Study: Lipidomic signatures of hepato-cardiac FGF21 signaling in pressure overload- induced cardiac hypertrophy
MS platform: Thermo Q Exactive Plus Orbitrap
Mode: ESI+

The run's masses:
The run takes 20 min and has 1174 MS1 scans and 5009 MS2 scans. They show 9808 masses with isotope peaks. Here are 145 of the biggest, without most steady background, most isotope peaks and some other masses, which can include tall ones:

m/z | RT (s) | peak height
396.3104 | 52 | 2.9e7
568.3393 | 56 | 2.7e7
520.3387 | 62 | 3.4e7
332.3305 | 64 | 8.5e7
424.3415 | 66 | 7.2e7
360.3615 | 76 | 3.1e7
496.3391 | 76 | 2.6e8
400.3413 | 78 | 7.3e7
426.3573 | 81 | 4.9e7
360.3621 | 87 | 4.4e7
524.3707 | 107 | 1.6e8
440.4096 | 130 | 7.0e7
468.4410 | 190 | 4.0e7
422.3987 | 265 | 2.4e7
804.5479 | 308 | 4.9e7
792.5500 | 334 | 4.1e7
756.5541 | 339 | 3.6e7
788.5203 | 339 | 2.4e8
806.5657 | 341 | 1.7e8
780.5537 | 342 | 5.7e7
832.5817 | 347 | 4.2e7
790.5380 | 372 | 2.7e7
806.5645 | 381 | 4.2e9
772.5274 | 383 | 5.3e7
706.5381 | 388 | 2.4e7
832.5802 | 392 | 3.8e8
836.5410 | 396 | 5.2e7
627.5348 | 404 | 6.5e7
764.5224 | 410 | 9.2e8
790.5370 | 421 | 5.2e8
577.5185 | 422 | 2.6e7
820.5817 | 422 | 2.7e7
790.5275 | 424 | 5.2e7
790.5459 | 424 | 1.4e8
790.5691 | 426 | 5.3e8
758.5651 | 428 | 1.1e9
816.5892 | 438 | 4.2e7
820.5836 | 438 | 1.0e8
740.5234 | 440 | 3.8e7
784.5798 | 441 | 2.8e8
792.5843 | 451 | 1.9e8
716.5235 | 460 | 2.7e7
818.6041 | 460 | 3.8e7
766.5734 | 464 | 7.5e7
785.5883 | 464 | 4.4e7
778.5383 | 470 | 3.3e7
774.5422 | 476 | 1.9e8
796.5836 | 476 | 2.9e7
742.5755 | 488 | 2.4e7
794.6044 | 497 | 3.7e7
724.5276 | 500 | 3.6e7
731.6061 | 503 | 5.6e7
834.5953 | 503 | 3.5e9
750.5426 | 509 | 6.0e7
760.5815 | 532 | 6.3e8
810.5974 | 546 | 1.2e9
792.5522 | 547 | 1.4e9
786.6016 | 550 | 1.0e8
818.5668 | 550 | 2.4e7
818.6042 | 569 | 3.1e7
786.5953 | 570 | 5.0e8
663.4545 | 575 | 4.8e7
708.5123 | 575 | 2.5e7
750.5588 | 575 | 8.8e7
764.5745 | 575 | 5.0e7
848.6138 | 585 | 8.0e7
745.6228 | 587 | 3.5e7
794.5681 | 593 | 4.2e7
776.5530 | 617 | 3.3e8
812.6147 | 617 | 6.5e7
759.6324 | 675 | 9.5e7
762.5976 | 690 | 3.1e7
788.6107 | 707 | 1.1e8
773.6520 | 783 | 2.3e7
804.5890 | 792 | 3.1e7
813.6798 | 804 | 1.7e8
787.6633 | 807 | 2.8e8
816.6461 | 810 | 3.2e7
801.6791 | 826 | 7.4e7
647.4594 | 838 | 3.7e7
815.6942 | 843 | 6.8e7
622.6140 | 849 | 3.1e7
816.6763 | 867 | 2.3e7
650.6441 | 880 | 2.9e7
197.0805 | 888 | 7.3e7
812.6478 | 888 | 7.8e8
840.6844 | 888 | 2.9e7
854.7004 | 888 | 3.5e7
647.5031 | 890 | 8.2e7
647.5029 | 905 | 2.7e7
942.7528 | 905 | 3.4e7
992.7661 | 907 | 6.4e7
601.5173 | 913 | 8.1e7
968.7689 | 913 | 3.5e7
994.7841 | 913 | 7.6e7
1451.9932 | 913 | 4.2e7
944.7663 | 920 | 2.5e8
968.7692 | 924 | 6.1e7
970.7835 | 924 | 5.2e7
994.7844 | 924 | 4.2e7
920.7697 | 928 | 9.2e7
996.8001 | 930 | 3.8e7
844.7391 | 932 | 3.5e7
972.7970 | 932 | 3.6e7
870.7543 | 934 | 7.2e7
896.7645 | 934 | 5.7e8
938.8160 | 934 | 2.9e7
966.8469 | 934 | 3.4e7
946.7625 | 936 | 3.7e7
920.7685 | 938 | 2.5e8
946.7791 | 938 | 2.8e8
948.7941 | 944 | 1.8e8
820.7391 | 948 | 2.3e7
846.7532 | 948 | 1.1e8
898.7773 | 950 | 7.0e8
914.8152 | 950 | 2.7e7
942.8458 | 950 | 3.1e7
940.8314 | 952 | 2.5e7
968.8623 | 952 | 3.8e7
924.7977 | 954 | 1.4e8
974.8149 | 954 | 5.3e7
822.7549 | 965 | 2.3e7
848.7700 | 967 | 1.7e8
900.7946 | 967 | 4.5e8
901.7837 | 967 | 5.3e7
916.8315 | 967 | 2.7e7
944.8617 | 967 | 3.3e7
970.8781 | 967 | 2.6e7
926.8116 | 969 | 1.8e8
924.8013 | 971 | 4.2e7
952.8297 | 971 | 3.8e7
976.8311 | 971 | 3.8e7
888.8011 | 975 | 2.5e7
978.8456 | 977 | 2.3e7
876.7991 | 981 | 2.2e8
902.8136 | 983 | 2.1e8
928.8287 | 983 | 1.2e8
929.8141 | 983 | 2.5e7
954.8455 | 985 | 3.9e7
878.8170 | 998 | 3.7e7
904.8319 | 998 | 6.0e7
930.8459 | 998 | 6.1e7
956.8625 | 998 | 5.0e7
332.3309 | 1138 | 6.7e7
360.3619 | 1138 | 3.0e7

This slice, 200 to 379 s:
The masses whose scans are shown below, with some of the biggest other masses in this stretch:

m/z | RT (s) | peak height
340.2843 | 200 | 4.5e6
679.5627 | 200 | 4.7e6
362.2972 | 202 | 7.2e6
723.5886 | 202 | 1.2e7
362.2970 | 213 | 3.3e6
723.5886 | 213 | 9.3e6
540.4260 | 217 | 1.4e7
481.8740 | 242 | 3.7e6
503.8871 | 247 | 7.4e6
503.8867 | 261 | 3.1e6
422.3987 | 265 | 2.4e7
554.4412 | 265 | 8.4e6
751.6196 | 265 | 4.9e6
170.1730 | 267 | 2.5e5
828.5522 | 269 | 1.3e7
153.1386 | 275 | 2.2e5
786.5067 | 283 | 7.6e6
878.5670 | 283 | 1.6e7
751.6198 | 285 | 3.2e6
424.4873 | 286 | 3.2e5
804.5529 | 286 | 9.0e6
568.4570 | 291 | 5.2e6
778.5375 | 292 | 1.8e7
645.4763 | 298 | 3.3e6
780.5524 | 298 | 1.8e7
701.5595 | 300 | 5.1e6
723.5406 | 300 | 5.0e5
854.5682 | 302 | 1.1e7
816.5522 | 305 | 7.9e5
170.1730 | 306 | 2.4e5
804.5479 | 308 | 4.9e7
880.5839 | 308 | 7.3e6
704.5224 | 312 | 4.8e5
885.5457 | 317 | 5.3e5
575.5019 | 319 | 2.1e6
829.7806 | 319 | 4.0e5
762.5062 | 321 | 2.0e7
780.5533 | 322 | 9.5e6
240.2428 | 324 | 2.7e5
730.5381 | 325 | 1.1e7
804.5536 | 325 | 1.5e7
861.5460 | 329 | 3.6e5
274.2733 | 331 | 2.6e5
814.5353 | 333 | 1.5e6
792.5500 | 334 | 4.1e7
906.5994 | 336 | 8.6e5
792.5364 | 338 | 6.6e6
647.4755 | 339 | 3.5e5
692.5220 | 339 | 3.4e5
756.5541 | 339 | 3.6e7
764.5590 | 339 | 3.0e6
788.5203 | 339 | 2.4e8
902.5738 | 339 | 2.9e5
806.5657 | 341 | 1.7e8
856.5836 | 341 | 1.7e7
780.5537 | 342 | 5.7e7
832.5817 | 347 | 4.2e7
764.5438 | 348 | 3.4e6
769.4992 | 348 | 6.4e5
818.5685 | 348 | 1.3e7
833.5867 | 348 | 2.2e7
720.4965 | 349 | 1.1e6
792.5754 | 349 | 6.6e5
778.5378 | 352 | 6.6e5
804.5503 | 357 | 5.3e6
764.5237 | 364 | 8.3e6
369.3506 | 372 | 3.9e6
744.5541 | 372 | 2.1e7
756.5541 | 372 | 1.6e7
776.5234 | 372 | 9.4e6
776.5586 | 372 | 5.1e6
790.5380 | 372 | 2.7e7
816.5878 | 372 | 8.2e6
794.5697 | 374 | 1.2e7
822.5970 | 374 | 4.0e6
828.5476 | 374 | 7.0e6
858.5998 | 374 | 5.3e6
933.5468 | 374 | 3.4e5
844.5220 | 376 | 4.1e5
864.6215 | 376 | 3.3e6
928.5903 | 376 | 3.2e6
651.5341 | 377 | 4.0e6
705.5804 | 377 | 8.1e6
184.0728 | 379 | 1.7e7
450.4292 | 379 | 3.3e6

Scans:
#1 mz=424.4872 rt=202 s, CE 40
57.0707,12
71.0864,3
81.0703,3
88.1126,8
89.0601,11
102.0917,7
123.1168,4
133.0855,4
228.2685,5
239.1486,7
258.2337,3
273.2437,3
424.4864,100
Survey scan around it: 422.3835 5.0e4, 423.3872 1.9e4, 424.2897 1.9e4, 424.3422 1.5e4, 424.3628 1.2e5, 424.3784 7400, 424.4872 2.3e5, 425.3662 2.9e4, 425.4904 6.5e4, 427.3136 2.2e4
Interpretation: The ion is C29H62N+.

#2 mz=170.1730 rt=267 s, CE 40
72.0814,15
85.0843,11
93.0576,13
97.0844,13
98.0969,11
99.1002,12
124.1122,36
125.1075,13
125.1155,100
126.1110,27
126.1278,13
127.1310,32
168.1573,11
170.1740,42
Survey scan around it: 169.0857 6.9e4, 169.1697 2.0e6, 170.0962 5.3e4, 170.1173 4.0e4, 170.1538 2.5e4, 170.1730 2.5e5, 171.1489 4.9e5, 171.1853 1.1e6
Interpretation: The ion is C10H21N2+. The selected precursor is its M+1 isotope peak.

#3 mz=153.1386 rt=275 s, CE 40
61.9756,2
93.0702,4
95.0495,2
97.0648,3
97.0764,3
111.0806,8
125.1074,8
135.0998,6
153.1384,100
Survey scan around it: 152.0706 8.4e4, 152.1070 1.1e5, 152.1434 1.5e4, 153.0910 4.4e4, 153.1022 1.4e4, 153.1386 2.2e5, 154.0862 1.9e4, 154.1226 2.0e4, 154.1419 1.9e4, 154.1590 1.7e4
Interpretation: The ion is C9H17N2+.

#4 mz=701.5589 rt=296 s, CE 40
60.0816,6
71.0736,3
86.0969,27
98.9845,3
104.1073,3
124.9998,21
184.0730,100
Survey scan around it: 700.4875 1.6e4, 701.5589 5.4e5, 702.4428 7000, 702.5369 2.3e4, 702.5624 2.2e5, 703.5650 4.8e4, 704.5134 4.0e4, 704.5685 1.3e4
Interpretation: Fragments are those of a sphingomyelin. Mass fits SM 34:2;O2, C39H77N2O6P, as [M+H]+. Sum composition; the individual chains are not resolved.
Peak assignments:
- m/z 60.0816 C3H10N+
- m/z 86.0969 C5H12N+
- m/z 124.9998 C2H6O4P+
- m/z 184.0730 C5H15NO4P+

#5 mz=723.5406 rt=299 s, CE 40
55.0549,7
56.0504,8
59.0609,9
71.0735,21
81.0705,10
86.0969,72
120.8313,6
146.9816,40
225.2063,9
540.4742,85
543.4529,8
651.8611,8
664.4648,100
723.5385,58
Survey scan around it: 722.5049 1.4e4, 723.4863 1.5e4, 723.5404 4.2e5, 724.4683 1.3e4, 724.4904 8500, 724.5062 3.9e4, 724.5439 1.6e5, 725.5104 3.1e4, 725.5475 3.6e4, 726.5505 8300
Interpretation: Comes out with scan 4, and the two masses fit one molecule, C39H77N2O6P, as [M+H]+ there and [M+Na]+ here. The ion is then C39H77N2NaO6P+.
Peak assignments:
- m/z 55.0549 C4H7+
- m/z 56.0504 C3H6N+
- m/z 59.0609 C2H7N2+
- m/z 81.0705 C6H9+
- m/z 86.0969 C5H12N+
- m/z 146.9816 C2H5NaO4P+
- m/z 723.5385 C39H77N2NaO6P+ precursor

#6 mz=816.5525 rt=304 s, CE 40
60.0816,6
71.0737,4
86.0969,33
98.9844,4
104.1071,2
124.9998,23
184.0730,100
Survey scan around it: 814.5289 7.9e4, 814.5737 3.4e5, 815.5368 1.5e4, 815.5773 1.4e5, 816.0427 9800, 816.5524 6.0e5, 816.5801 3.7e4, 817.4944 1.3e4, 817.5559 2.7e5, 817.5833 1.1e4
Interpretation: Level 4: C47H79NO8P+.
Peak assignments:
- m/z 60.0816 C3H10N+
- m/z 86.0969 C5H12N+
- m/z 124.9998 C2H6O4P+
- m/z 184.0730 C5H15NO4P+

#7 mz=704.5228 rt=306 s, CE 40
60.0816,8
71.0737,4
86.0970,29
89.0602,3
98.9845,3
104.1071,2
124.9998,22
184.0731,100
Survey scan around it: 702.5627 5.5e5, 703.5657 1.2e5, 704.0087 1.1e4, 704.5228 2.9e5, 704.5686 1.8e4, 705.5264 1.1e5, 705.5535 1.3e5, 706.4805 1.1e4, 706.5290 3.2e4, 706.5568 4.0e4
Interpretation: Fragments are those of a phosphatidylcholine. Mass fits PC 30:1, C38H74NO8P, as [M+H]+.
Peak assignments:
- m/z 60.0816 C3H10N+
- m/z 86.0970 C5H12N+
- m/z 124.9998 C2H6O4P+
- m/z 184.0731 C5H15NO4P+

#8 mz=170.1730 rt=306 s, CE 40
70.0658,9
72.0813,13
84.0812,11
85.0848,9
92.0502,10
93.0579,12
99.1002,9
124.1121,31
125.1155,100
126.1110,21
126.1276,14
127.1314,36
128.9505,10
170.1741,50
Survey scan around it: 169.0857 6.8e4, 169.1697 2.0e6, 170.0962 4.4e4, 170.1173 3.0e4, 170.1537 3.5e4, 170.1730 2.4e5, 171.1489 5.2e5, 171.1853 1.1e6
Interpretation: The ion is C10H21N2+. The selected precursor is its M+1 isotope peak.

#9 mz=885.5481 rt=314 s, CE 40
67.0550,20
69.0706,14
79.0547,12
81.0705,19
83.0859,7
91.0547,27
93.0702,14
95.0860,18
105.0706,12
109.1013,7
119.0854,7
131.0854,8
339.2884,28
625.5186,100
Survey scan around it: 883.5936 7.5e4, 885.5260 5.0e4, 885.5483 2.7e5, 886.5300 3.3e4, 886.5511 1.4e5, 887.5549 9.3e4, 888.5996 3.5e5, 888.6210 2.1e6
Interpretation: C47H82O13P+; most likely C47H81O13P as [M+H]+. No structure assigned. Estimated probability 0.98.
Peak assignments:
- m/z 67.0550 C5H7+
- m/z 69.0706 C5H9+
- m/z 79.0547 C6H7+
- m/z 81.0705 C6H9+
- m/z 83.0859 C6H11+
- m/z 91.0547 C7H7+
- m/z 93.0702 C7H9+
- m/z 95.0860 C7H11+
- m/z 105.0706 C8H9+
- m/z 109.1013 C8H13+
- m/z 119.0854 C9H11+
- m/z 131.0854 C10H11+
- m/z 339.2884 C21H39O3+

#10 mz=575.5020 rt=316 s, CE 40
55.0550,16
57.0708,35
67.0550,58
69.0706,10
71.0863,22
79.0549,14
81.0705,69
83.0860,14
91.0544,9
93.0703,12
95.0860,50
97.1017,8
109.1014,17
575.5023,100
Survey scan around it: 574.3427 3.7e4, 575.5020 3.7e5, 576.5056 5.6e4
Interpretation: The ion is C37H67O4+. Estimated probability 1.00.
Peak assignments:
- m/z 55.0550 C4H7+
- m/z 57.0708 C4H9+
- m/z 67.0550 C5H7+
- m/z 69.0706 C5H9+
- m/z 71.0863 C5H11+
- m/z 79.0549 C6H7+
- m/z 81.0705 C6H9+
- m/z 83.0860 C6H11+
- m/z 91.0544 C7H7+
- m/z 93.0703 C7H9+
- m/z 95.0860 C7H11+
- m/z 97.1017 C7H13+
- m/z 109.1014 C8H13+
- m/z 575.5023 C37H67O4+ precursor

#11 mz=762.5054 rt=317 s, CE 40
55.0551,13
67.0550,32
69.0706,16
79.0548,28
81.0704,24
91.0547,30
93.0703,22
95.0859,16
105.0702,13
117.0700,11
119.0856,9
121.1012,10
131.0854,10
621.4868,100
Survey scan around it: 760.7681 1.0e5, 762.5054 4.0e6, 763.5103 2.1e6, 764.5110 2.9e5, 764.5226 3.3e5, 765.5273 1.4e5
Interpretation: PE 38:7, C43H72NO8P, [M+H]+; phosphatidylethanolamine by its class-specific fragments.
Peak assignments:
- m/z 55.0551 C4H7+
- m/z 67.0550 C5H7+
- m/z 69.0706 C5H9+
- m/z 79.0548 C6H7+
- m/z 81.0704 C6H9+
- m/z 91.0547 C7H7+
- m/z 93.0703 C7H9+
- m/z 95.0859 C7H11+
- m/z 105.0702 C8H9+
- m/z 117.0700 C9H9+
- m/z 119.0856 C9H11+
- m/z 121.1012 C9H13+
- m/z 131.0854 C10H11+

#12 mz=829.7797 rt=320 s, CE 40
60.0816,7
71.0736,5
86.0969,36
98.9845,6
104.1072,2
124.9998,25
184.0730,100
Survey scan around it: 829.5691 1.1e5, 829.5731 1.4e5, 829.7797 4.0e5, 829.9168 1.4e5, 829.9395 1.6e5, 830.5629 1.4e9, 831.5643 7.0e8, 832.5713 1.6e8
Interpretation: By mass alone: 86.0969 C5H12N+, 60.0816 C3H10N+. The spectrum may be mixed.

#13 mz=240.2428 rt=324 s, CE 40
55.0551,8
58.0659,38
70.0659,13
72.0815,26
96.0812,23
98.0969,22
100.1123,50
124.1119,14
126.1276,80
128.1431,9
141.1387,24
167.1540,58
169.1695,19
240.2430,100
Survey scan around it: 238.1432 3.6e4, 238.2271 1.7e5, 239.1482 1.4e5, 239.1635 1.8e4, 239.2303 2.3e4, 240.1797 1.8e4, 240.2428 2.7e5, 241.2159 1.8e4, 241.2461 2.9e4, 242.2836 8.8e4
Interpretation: The ion is C14H30N3+. Estimated probability 0.93.
Peak assignments:
- m/z 55.0551 C4H7+
- m/z 58.0659 C3H8N+
- m/z 70.0659 C4H8N+
- m/z 72.0815 C4H10N+
- m/z 96.0812 C6H10N+
- m/z 98.0969 C6H12N+
- m/z 100.1123 C6H14N+
- m/z 124.1119 C8H14N+
- m/z 126.1276 C8H16N+
- m/z 128.1431 C8H18N+
- m/z 141.1387 C8H17N2+ (loss of C6H13N)
- m/z 167.1540 C10H19N2+ (loss of C4H11N)
- m/z 169.1695 C10H21N2+ (loss of C4H9N)
- m/z 240.2430 C14H30N3+ precursor

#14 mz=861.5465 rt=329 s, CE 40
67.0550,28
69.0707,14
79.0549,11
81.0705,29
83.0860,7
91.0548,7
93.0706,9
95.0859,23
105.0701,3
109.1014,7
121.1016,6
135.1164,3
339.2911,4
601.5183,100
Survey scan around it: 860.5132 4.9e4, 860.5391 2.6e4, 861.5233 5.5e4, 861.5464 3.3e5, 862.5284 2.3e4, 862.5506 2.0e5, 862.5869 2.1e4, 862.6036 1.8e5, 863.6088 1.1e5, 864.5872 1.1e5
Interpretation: C45H82O13P+; most likely C45H81O13P as [M+H]+. No structure assigned. Estimated probability 0.97.
Peak assignments:
- m/z 67.0550 C5H7+
- m/z 69.0707 C5H9+
- m/z 79.0549 C6H7+
- m/z 81.0705 C6H9+
- m/z 83.0860 C6H11+
- m/z 91.0548 C7H7+
- m/z 93.0706 C7H9+
- m/z 95.0859 C7H11+
- m/z 109.1014 C8H13+
- m/z 121.1016 C9H13+
- m/z 339.2911 C21H39O3+
- m/z 601.5183 C39H69O4+

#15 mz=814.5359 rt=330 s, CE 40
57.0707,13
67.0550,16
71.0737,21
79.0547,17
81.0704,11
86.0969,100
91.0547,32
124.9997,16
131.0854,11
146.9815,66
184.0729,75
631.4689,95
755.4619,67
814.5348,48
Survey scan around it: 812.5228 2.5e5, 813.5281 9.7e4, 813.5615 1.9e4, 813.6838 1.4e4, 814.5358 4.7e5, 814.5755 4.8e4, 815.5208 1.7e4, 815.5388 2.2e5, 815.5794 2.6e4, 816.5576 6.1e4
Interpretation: The ion is C45H78NNaO8P+. Estimated probability 0.94.
Peak assignments:
- m/z 57.0707 C4H9+
- m/z 67.0550 C5H7+
- m/z 79.0547 C6H7+
- m/z 81.0704 C6H9+
- m/z 86.0969 C5H12N+
- m/z 91.0547 C7H7+
- m/z 131.0854 C10H11+
- m/z 146.9815 C2H5NaO4P+
- m/z 755.4619 C42H69NaO8P+ (loss of C3H9N)
- m/z 814.5348 C45H78NNaO8P+ precursor

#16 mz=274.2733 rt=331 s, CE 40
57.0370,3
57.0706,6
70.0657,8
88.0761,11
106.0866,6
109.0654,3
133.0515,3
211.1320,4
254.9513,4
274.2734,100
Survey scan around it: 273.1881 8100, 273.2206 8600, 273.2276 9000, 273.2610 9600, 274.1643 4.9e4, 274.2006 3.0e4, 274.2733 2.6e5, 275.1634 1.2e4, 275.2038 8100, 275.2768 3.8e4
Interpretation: The ion is C16H36NO2+. Estimated probability 1.00.
Peak assignments:
- m/z 57.0706 C4H9+
- m/z 70.0657 C4H8N+
- m/z 88.0761 C4H10NO+
- m/z 106.0866 C4H12NO2+
- m/z 274.2734 C16H36NO2+ precursor

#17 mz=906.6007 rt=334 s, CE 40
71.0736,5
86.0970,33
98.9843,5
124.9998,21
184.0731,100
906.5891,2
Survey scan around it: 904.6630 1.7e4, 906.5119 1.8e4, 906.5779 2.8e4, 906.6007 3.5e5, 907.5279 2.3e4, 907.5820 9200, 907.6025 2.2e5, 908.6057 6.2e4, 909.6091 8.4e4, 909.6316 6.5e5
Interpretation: [M+H]+ of PC 46:12, C54H84NO8P (rule-based lipid annotation). Only the total of carbons and double bonds is known.
Peak assignments:
- m/z 86.0970 C5H12N+
- m/z 98.9843 H4O4P+
- m/z 124.9998 C2H6O4P+
- m/z 184.0731 C5H15NO4P+

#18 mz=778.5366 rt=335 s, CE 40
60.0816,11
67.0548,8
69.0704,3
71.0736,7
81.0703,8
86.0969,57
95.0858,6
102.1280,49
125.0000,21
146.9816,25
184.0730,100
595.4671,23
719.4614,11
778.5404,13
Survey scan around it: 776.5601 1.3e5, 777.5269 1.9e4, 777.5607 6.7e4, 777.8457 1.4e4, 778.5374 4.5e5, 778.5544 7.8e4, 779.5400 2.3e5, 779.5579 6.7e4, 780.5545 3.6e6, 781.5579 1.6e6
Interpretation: The ion is C42H78NNaO8P+. Estimated probability 0.97.
Peak assignments:
- m/z 60.0816 C3H10N+
- m/z 67.0548 C5H7+
- m/z 81.0703 C6H9+
- m/z 86.0969 C5H12N+
- m/z 95.0858 C7H11+
- m/z 102.1280 C6H16N+
- m/z 146.9816 C2H5NaO4P+
- m/z 719.4614 C39H69NaO8P+ (loss of C3H9N)
- m/z 778.5404 C42H78NNaO8P+ precursor

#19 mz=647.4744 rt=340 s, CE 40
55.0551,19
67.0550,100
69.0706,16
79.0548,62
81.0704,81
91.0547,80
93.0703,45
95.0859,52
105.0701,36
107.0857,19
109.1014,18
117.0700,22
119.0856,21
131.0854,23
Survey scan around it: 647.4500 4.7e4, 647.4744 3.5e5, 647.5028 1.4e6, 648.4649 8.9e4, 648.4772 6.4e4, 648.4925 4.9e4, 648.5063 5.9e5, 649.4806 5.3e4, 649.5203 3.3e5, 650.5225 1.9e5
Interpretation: Tentative formulas, best first: C35H67O10+, score 0.47; C34H68N2O7P+, score 0.11. By mass alone: 131.0854 C10H11+, 119.0856 C9H11+, 117.0700 C9H9+, 109.1014 C8H13+, 107.0857 C8H11+, 105.0701 C8H9+, 95.0859 C7H11+, 93.0703 C7H9+, 91.0547 C7H7+, 81.0704 C6H9+, 79.0548 C6H7+, 69.0706 C5H9+, 67.0550 C5H7+, 55.0551 C4H7+. The spectrum may be mixed.

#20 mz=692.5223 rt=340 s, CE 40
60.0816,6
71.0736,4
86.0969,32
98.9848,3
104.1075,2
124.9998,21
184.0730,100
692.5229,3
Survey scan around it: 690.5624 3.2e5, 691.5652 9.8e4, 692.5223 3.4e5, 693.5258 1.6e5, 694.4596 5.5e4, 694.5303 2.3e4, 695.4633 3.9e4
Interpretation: Lipid: PC 29:0 (C37H74NO8P, [M+H]+). Sum composition; the individual chains are not resolved.
Peak assignments:
- m/z 60.0816 C3H10N+
- m/z 86.0969 C5H12N+
- m/z 124.9998 C2H6O4P+
- m/z 184.0730 C5H15NO4P+
- m/z 692.5229 C37H75NO8P+ precursor

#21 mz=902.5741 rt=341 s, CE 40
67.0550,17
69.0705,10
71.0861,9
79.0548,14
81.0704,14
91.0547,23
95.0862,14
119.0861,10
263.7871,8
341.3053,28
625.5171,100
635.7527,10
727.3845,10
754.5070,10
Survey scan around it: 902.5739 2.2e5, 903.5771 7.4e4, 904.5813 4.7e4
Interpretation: C47H85NO13P+; most likely C47H81O13P as [M+NH4]+. No structure assigned. Estimated probability 0.90.
Peak assignments:
- m/z 67.0550 C5H7+
- m/z 69.0705 C5H9+
- m/z 71.0861 C5H11+
- m/z 79.0548 C6H7+
- m/z 81.0704 C6H9+
- m/z 91.0547 C7H7+
- m/z 95.0862 C7H11+
- m/z 119.0861 C9H11+
- m/z 341.3053 C21H41O3+
- m/z 754.5070 C41H73NO9P+

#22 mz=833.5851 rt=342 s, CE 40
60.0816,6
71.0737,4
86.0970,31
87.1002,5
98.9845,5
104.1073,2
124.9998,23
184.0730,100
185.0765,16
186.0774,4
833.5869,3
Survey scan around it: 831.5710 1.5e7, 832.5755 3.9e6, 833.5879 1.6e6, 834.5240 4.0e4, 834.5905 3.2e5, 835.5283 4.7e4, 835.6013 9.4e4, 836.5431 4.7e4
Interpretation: Probably PC 40:7, C48H82NO8P, as [M+H]+. The selected precursor is its M+1 isotope peak. Estimated probability 0.78.

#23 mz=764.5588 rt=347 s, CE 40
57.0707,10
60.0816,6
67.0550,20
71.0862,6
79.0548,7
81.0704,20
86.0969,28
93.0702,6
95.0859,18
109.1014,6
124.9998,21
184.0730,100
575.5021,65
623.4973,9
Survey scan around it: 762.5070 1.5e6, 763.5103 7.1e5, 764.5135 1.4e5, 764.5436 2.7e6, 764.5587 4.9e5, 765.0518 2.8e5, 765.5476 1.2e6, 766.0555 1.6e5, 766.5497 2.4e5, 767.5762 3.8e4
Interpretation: C44H79NO7P+; most likely C44H78NO7P as [M+H]+. No structure assigned. Estimated probability 0.91. Likely class: Glycerophospholipids.
Peak assignments:
- m/z 57.0707 C4H9+
- m/z 60.0816 C3H10N+
- m/z 67.0550 C5H7+
- m/z 71.0862 C5H11+
- m/z 79.0548 C6H7+
- m/z 81.0704 C6H9+
- m/z 86.0969 C5H12N+
- m/z 93.0702 C7H9+
- m/z 95.0859 C7H11+
- m/z 109.1014 C8H13+
- m/z 124.9998 C2H6O4P+
- m/z 184.0730 C5H15NO4P+
- m/z 575.5021 C37H67O4+

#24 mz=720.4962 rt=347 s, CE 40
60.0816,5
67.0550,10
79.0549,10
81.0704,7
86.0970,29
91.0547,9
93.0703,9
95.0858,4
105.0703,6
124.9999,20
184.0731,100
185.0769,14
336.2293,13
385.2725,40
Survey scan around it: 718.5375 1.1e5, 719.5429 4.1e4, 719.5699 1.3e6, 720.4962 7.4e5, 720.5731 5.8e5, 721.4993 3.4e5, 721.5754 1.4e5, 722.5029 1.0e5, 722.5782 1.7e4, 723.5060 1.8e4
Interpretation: Tentative composition C41H71NO7P+. Estimated probability 0.75.
Peak assignments:
- m/z 60.0816 C3H10N+
- m/z 67.0550 C5H7+
- m/z 79.0549 C6H7+
- m/z 81.0704 C6H9+
- m/z 86.0970 C5H12N+
- m/z 91.0547 C7H7+
- m/z 93.0703 C7H9+
- m/z 95.0858 C7H11+
- m/z 105.0703 C8H9+
- m/z 124.9999 C2H6O4P+
- m/z 184.0731 C5H15NO4P+
- m/z 336.2293 C16H35NO4P+

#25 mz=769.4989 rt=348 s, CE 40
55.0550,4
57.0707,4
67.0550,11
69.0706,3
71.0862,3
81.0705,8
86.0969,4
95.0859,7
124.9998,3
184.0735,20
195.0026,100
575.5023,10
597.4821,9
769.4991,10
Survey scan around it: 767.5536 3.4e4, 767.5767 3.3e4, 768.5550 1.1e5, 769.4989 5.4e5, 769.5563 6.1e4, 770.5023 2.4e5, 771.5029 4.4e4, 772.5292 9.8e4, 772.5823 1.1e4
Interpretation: C40H75NaO10P+; most likely C40H75O10P as [M+Na]+. No structure assigned. Estimated probability 0.95.
Peak assignments:
- m/z 67.0550 C5H7+
- m/z 81.0705 C6H9+
- m/z 95.0859 C7H11+
- m/z 195.0026 C3H9NaO6P+
- m/z 769.4991 C40H75NaO10P+ precursor

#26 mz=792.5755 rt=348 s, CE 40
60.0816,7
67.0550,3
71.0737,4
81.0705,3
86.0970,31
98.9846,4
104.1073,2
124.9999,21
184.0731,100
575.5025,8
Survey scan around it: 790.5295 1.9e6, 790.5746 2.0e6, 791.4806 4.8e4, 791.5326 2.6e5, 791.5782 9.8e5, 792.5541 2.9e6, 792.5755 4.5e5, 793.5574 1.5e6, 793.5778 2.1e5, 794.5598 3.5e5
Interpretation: [M+H]+ of PC 34:1;O2, C42H82NO10P. Estimated probability 0.91.
Peak assignments:
- m/z 60.0816 C3H10N+
- m/z 86.0970 C5H12N+
- m/z 98.9846 H4O4P+
- m/z 124.9999 C2H6O4P+
- m/z 184.0731 C5H15NO4P+
- m/z 575.5025 C37H67O4+

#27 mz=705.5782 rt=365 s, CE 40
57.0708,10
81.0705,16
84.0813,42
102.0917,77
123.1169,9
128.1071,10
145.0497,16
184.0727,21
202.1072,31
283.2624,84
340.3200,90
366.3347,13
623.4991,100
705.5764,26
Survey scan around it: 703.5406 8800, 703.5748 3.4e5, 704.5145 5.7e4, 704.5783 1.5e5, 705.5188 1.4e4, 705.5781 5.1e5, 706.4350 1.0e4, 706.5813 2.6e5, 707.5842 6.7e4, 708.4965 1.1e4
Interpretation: By mass alone: 123.1169 C9H15+, 84.0813 C5H10N+, 81.0705 C6H9+, 57.0708 C4H9+.

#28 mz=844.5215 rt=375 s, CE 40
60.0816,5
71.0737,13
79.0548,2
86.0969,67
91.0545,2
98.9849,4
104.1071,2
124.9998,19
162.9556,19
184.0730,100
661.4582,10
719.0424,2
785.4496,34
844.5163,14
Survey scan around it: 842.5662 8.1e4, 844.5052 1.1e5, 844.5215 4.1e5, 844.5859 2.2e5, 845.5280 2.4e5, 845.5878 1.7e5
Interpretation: Losses from the precursor: C3H9N to 785.4496. By mass alone: 86.0969 C5H12N+.

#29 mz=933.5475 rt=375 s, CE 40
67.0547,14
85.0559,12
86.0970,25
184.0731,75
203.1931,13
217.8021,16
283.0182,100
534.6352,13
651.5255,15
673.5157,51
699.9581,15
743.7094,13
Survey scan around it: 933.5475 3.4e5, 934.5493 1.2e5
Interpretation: By mass alone: 86.0970 C5H12N+, 67.0547 C5H7+.

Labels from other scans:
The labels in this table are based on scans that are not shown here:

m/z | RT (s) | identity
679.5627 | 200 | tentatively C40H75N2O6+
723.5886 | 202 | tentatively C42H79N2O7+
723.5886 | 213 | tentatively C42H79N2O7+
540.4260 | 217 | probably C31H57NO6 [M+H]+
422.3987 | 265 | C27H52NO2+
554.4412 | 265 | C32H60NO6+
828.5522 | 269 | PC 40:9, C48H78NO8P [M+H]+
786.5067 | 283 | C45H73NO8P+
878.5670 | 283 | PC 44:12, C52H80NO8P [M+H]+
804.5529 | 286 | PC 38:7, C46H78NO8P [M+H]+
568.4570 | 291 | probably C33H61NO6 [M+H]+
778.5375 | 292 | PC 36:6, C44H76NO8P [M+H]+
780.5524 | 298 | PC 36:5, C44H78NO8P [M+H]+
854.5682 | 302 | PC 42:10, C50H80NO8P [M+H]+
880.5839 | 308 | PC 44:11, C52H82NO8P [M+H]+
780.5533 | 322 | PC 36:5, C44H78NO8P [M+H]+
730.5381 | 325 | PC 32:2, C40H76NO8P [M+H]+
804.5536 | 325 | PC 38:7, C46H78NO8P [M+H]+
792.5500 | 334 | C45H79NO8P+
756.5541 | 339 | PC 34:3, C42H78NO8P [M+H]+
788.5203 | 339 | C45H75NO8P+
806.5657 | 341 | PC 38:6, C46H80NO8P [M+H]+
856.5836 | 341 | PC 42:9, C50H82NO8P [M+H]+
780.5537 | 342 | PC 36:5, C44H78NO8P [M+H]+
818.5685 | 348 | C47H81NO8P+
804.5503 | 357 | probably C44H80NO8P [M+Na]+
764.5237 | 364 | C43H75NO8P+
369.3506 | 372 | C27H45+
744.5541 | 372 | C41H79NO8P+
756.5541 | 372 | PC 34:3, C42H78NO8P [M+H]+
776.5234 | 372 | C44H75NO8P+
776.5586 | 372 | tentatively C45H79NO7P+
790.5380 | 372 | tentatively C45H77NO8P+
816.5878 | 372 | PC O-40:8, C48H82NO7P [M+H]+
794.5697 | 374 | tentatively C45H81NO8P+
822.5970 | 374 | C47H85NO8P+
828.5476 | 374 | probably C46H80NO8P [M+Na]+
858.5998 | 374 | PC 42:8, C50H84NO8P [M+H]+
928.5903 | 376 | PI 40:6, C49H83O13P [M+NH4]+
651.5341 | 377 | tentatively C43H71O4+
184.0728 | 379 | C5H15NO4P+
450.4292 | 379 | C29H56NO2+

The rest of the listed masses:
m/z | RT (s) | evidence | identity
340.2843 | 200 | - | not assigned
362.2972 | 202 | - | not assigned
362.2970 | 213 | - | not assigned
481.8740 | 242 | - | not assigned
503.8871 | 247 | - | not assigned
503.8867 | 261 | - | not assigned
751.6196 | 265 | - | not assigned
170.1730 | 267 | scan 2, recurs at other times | perhaps an isotope peak of C10H21N2+ (perhaps background, or a peak's tail)
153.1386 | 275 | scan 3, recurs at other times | probably C9H17N2+ (perhaps background, or a peak's tail)
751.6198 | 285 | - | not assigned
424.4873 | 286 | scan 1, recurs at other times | probably C29H62N+ (perhaps background, or a peak's tail)
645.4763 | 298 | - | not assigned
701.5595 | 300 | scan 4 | SM 34:2;O2, C39H77N2O6P [M+H]+
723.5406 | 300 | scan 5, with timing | probably [M+Na]+ of the molecule that gives 701.5595 (SM 34:2;O2)
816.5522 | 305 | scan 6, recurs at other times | C47H79NO8P+ (perhaps background, or a peak's tail)
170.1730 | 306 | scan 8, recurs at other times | perhaps an isotope peak of C10H21N2+ (perhaps background, or a peak's tail)
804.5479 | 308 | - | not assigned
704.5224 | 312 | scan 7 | PC 30:1, C38H74NO8P [M+H]+
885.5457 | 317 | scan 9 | probably C47H81O13P [M+H]+
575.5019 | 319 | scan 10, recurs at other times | C37H67O4+ (perhaps background, or a peak's tail)
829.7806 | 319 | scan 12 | not assigned
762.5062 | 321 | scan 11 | PE 38:7, C43H72NO8P [M+H]+
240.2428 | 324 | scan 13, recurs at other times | C14H30N3+ (perhaps background, or a peak's tail)
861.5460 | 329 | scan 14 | probably C45H81O13P [M+H]+
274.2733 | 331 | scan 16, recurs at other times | C16H36NO2+ (perhaps background, or a peak's tail)
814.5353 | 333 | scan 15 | C45H78NNaO8P+
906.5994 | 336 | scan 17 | PC 46:12, C54H84NO8P [M+H]+
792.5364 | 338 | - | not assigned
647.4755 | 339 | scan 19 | not assigned
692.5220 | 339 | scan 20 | PC 29:0, C37H74NO8P [M+H]+
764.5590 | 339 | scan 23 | probably C44H78NO7P [M+H]+
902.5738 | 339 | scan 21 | probably C47H81O13P [M+NH4]+
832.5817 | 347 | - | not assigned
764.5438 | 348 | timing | probably [M+NH4]+ of the molecule that gives 769.4992 (C40H75O10P)
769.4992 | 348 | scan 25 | probably C40H75O10P [M+Na]+
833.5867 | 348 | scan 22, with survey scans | probably an isotope peak of 832.5817
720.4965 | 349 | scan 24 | tentatively C41H71NO7P+
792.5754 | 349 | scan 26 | PC 34:1;O2, C42H82NO10P [M+H]+
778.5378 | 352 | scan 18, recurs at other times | C42H78NNaO8P+ (perhaps background, or a peak's tail)
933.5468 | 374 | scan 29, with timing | probably [M+Na]+ of the molecule that gives 928.5903 (PI 40:6)
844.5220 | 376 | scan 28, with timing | probably [M+K]+ of the molecule that gives 828.5476 (C46H80NO8P)
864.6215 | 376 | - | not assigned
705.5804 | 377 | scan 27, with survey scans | probably an isotope peak of 703.5750

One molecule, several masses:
- At 300 s, 2 masses probably come from one molecule, SM 34:2;O2 (C39H77N2O6P): 701.5595 [M+H]+ and 723.5406 [M+Na]+.
- At 348 s, 2 masses probably come from one molecule, C40H75O10P: 769.4992 [M+Na]+ and 764.5438 [M+NH4]+.
- At 374 s, 2 masses probably come from one molecule, C46H80NO8P: 828.5476 [M+Na]+ and 844.5220 [M+K]+.
- At 376 s, 2 masses probably come from one molecule, PI 40:6 (C49H83O13P): 928.5903 [M+NH4]+ and 933.5468 [M+Na]+.